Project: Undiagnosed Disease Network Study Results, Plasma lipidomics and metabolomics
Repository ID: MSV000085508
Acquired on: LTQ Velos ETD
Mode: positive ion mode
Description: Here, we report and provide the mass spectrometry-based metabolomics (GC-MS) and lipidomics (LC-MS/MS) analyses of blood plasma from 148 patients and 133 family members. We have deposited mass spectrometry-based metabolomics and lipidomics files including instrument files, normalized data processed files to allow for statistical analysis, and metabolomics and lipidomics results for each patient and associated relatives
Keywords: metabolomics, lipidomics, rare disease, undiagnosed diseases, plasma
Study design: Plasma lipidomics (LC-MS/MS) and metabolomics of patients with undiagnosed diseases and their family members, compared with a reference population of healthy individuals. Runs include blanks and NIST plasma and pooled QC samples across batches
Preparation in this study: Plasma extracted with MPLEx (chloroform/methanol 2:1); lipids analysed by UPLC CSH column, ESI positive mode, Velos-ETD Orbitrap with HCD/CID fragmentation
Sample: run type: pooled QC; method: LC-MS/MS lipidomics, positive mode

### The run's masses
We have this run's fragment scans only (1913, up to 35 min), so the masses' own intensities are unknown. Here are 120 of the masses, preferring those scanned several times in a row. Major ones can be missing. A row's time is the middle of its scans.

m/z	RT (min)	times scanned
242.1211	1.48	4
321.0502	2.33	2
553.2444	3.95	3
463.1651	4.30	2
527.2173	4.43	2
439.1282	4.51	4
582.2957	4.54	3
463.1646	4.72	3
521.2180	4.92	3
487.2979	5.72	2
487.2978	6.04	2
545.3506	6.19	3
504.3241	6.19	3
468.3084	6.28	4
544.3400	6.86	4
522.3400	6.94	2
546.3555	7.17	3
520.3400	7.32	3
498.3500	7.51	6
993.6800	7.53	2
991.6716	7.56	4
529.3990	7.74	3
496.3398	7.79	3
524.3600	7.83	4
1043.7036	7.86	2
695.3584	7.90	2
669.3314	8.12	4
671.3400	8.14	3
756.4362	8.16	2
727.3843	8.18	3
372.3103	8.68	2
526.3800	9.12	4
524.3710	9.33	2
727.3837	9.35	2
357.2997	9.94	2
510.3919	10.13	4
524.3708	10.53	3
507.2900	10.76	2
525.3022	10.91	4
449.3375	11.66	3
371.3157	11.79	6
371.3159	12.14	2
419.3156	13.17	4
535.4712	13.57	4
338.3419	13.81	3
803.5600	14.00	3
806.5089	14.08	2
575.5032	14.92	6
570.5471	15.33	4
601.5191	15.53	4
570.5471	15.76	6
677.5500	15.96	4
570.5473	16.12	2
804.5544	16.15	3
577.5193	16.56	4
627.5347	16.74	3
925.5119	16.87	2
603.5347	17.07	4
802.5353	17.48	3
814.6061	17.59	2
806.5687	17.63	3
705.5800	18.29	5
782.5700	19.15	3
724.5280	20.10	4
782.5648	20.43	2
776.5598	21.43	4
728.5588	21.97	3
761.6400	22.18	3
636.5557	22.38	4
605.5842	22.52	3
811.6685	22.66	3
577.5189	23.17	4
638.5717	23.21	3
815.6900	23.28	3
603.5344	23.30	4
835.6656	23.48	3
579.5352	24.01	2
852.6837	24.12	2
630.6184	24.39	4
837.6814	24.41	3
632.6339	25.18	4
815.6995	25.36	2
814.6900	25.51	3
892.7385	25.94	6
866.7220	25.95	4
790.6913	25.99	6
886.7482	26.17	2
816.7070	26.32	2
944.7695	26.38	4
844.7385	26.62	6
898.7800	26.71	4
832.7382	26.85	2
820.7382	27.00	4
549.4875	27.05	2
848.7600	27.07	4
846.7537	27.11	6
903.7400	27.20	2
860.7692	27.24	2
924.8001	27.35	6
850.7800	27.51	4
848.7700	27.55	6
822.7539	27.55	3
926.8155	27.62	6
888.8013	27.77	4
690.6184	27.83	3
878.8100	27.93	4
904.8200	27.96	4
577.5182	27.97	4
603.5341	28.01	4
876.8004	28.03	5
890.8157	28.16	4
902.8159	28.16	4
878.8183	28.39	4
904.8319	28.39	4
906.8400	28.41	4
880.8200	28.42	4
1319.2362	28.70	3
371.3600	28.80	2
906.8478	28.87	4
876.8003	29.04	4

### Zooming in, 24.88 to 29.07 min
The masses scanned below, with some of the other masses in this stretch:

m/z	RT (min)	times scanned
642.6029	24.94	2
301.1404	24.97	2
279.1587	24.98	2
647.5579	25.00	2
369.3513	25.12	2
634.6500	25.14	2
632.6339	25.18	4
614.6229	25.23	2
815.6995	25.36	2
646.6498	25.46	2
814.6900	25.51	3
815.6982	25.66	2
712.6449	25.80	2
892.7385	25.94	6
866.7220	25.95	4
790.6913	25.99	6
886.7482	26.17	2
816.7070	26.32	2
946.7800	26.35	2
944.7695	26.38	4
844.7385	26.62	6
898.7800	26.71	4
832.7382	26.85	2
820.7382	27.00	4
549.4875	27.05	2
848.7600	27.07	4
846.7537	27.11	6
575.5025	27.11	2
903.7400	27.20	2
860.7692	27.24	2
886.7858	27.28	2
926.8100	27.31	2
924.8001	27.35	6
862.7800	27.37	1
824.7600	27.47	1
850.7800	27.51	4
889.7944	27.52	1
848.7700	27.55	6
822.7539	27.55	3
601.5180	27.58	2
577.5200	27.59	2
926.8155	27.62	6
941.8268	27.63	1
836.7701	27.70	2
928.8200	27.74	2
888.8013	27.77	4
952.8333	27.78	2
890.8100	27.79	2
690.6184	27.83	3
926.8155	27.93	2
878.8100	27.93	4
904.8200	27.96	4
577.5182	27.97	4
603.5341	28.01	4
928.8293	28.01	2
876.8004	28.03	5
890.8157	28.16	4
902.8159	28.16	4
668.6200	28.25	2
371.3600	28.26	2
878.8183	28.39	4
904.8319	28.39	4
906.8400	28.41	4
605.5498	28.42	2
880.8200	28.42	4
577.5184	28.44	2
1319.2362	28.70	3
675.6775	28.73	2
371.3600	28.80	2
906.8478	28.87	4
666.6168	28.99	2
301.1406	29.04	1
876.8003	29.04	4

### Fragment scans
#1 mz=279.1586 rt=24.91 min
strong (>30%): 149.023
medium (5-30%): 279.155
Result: Tentatively Dibutyl phthalate, CCCCOC(=O)c1ccccc1C(=O)OCCCC or a related isomer (C16H22O4, [M+H]+). Confidence 0.52. Likely class: Benzene and substituted derivatives.
Peak formulas, by exact mass: 149.023 C8H5O3+

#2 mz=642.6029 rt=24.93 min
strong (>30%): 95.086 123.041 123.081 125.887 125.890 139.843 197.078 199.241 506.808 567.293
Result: Ion C39H80NO5+, likely [M+NH4]+ of C39H76O5; structure open.

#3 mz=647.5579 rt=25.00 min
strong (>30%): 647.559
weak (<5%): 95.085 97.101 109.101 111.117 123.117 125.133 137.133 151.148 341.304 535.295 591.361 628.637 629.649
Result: Elutes with scan 2, and together they fit one molecule, C39H76O5, as [M+NH4]+ there and [M+Na]+ here. The ion is then C39H76NaO5+.
Peak formulas, by exact mass: 647.559 precursor; 341.304 C21H41O3+; 151.148 C11H19+; 137.133 C10H17+; 125.133 C9H17+; 123.117 C9H15+; 111.117 C8H15+; 109.101 C8H13+; 97.101 C7H13+; 95.085 C7H11+

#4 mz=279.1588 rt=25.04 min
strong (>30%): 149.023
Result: Ion C16H23O4+, likely [M+H]+ of C16H22O4; structure open. Confidence 0.96. Likely class: Benzene and substituted derivatives.
Peak formulas, by exact mass: 149.023 C8H5O3+

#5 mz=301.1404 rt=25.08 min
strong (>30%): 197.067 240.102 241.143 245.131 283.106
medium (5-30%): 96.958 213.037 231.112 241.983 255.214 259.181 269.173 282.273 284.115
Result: Composition C16H22NaO4+; not identified further. Another ion of the same compound would help confirm this. Some main peaks are unassigned, so the spectrum may be mixed.

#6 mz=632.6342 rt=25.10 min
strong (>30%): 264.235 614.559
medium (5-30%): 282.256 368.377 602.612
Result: Composition C42H82NO2+; not identified further. A better scan would help confirm this. Some main peaks are unassigned, so the spectrum may be mixed.

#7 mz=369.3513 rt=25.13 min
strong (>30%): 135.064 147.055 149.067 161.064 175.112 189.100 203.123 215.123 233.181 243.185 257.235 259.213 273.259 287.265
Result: Composition C27H45+; not identified further. A better scan would help confirm this. Some main peaks are unassigned, so the spectrum may be mixed.

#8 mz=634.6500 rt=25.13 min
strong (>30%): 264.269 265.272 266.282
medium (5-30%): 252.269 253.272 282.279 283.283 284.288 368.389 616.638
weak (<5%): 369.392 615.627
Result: Ion formula probably C42H84NO2+.

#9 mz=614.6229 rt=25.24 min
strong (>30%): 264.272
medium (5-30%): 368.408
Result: Ion formula probably C42H80NO+. Another ion of the same compound would help confirm this. Some main peaks are unassigned, so the spectrum may be mixed.

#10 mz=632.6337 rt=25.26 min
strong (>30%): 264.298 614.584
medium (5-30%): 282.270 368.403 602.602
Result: Ion formula probably C42H82NO2+. A better scan would help confirm this. Some main peaks are unassigned, so the spectrum may be mixed.

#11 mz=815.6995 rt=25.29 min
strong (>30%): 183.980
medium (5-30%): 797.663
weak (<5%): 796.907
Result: Ion formula probably C47H96N2O6P+. A better scan would help confirm this.

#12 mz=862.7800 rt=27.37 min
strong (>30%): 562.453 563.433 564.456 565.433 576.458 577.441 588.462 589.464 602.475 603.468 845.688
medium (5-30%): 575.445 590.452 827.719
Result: Ion formula probably C54H102NO6+. The selected precursor is its M+2 isotope peak.

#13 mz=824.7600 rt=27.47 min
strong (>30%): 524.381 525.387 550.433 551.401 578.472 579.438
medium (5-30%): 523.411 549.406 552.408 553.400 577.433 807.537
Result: Ion formula probably C51H100NO6+. The selected precursor is its M+2 isotope peak.

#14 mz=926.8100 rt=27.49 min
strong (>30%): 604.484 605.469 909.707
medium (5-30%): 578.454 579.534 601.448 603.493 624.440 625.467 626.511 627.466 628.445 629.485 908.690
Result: Ion formula probably C59H106NO6+. The selected precursor is its M+2 isotope peak.

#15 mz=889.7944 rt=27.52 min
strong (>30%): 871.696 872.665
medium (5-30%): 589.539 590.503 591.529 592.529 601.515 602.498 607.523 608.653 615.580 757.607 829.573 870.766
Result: Ion formula probably C55H105N2O6+. Another ion of the same compound would help confirm this.

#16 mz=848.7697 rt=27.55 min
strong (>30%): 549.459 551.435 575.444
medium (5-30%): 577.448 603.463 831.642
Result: Ion formula probably C53H102NO6+. A better scan would help confirm this. Some main peaks are unassigned, so the spectrum may be mixed.

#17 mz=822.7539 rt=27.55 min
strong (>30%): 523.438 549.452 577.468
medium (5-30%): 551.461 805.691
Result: Ion formula probably C51H100NO6+. Some main peaks are unassigned, so the spectrum may be mixed.

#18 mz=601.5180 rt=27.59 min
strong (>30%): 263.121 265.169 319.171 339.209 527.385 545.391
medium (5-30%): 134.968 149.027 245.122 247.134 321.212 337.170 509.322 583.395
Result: Ion formula probably C39H69O4+. A better scan would help confirm this. Some main peaks are unassigned, so the spectrum may be mixed.

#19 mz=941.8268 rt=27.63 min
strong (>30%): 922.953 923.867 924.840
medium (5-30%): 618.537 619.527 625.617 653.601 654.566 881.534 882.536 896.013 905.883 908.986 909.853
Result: Ion formula probably C59H109N2O6+. Another ion of the same compound would help confirm this.

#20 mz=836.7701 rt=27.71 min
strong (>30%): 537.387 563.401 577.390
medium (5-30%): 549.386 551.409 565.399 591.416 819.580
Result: Ion formula probably C52H102NO6+. Some main peaks are unassigned, so the spectrum may be mixed.

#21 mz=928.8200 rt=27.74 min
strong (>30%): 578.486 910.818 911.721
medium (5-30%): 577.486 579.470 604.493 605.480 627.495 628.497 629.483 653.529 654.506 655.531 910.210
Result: Ion formula probably C59H108NO6+. The selected precursor is its M+2 isotope peak.

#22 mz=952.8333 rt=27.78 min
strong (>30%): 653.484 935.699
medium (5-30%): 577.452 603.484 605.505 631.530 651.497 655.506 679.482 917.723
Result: Ion formula probably C61H110NO6+. Some main peaks are unassigned, so the spectrum may be mixed.

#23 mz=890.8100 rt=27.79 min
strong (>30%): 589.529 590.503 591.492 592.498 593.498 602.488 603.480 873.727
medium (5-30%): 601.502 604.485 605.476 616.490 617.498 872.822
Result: Ion formula probably C56H106NO6+. The selected precursor is its M+2 isotope peak.

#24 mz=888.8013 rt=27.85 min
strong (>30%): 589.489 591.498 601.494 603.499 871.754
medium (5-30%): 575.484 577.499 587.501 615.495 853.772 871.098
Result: Composition C56H106NO6+; not identified further. Some main peaks are unassigned, so the spectrum may be mixed.

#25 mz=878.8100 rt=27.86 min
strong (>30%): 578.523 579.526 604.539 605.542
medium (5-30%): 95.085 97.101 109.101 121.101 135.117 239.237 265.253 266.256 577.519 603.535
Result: Small ions: 135.117 C10H15+, 121.101 C9H13+, 109.101 C8H13+, 97.101 C7H13+, 95.085 C7H11+. No confident formula. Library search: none.

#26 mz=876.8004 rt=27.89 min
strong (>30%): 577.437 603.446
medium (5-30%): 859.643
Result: Ion formula probably C55H106NO6+. Some main peaks are unassigned, so the spectrum may be mixed.

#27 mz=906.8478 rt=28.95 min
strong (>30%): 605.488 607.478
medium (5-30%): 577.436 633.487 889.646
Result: Ion formula probably C57H112NO6+. Some main peaks are unassigned, so the spectrum may be mixed.

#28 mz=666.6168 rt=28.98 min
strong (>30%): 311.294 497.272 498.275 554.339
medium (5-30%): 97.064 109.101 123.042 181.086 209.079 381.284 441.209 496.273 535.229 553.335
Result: Ion formula probably C45H80NO2+. A better scan would help confirm this. Some main peaks are unassigned, so the spectrum may be mixed.

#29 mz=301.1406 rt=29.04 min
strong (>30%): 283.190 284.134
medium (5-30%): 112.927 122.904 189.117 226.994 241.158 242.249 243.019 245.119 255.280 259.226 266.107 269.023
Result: Ion formula probably C16H22NaO4+. Some main peaks are unassigned, so the spectrum may be mixed.

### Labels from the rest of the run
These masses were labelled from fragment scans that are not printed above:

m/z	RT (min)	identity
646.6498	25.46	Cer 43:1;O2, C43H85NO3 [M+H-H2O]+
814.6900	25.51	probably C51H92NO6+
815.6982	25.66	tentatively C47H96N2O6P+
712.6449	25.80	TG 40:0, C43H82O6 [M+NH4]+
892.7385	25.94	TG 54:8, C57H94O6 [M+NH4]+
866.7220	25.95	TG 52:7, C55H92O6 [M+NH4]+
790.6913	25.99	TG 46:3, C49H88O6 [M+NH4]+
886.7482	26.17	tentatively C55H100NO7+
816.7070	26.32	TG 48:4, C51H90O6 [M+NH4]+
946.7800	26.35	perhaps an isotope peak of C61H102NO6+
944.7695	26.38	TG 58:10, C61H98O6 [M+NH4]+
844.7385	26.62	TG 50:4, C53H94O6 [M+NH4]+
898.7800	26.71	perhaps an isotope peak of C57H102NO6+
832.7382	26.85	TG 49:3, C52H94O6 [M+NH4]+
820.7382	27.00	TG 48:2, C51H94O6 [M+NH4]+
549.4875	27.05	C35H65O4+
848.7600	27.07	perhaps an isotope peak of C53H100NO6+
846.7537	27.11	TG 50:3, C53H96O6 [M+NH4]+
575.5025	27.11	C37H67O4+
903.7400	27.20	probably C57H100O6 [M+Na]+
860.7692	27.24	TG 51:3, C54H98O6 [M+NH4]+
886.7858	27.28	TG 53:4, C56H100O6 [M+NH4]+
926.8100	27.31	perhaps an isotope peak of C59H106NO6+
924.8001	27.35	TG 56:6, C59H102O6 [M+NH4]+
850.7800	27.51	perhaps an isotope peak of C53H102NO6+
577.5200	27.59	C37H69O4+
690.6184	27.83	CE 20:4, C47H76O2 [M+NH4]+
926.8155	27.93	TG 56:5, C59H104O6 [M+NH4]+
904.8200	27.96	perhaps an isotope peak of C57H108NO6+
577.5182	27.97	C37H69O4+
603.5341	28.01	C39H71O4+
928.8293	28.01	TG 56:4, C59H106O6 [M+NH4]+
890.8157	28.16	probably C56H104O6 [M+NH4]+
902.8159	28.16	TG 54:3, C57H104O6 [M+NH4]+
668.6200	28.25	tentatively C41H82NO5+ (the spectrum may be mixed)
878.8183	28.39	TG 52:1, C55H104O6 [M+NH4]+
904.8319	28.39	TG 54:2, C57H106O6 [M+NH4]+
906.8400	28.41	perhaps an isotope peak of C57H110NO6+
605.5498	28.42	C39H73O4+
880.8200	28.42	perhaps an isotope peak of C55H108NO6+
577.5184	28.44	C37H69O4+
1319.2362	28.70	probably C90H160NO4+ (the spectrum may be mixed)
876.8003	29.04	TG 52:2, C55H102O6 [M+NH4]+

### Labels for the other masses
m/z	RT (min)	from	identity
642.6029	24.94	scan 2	probably C39H76O5 [M+NH4]+
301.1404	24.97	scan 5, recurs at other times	probably C16H22NaO4+ (the spectrum may be mixed) (perhaps background, or a peak's tail)
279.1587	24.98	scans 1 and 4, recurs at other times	tentatively Dibutyl phthalate or an isomer, C16H22O4 [M+H]+, usually a lab contaminant (perhaps background, or a peak's tail)
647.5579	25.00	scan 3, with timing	probably [M+Na]+ of the molecule that gives 642.6029 (C39H76O5)
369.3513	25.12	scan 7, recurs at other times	probably C27H45+ (the spectrum may be mixed) (perhaps background, or a peak's tail)
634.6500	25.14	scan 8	tentatively C42H84NO2+
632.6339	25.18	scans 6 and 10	probably C42H82NO2+ (the spectrum may be mixed)
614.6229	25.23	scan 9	tentatively C42H80NO+ (the spectrum may be mixed)
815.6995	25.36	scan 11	tentatively C47H96N2O6P+
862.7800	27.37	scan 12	perhaps an isotope peak of C54H102NO6+
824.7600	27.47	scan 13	perhaps an isotope peak of C51H100NO6+
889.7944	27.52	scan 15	tentatively C55H105N2O6+
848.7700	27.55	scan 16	tentatively C53H102NO6+ (the spectrum may be mixed)
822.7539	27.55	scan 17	tentatively C51H100NO6+ (the spectrum may be mixed)
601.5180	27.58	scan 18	tentatively C39H69O4+ (the spectrum may be mixed)
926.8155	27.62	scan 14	perhaps an isotope peak of C59H106NO6+
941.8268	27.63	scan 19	tentatively C59H109N2O6+
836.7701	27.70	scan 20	tentatively C52H102NO6+ (the spectrum may be mixed)
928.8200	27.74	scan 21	perhaps an isotope peak of C59H108NO6+
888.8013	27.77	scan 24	probably C56H106NO6+ (the spectrum may be mixed)
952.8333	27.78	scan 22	tentatively C61H110NO6+ (the spectrum may be mixed)
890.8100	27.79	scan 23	perhaps an isotope peak of C56H106NO6+
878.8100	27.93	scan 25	unassigned
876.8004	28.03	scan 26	tentatively C55H106NO6+ (the spectrum may be mixed)
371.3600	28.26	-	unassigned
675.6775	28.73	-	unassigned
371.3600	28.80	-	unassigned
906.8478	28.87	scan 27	tentatively C57H112NO6+ (the spectrum may be mixed)
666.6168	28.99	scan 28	tentatively C45H80NO2+ (the spectrum may be mixed)
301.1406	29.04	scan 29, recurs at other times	tentatively C16H22NaO4+ (the spectrum may be mixed) (perhaps background, or a peak's tail)

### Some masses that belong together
- At 24.94 min, 2 masses probably come from one molecule, C39H76O5: 642.6029 [M+NH4]+ and 647.5579 [M+Na]+.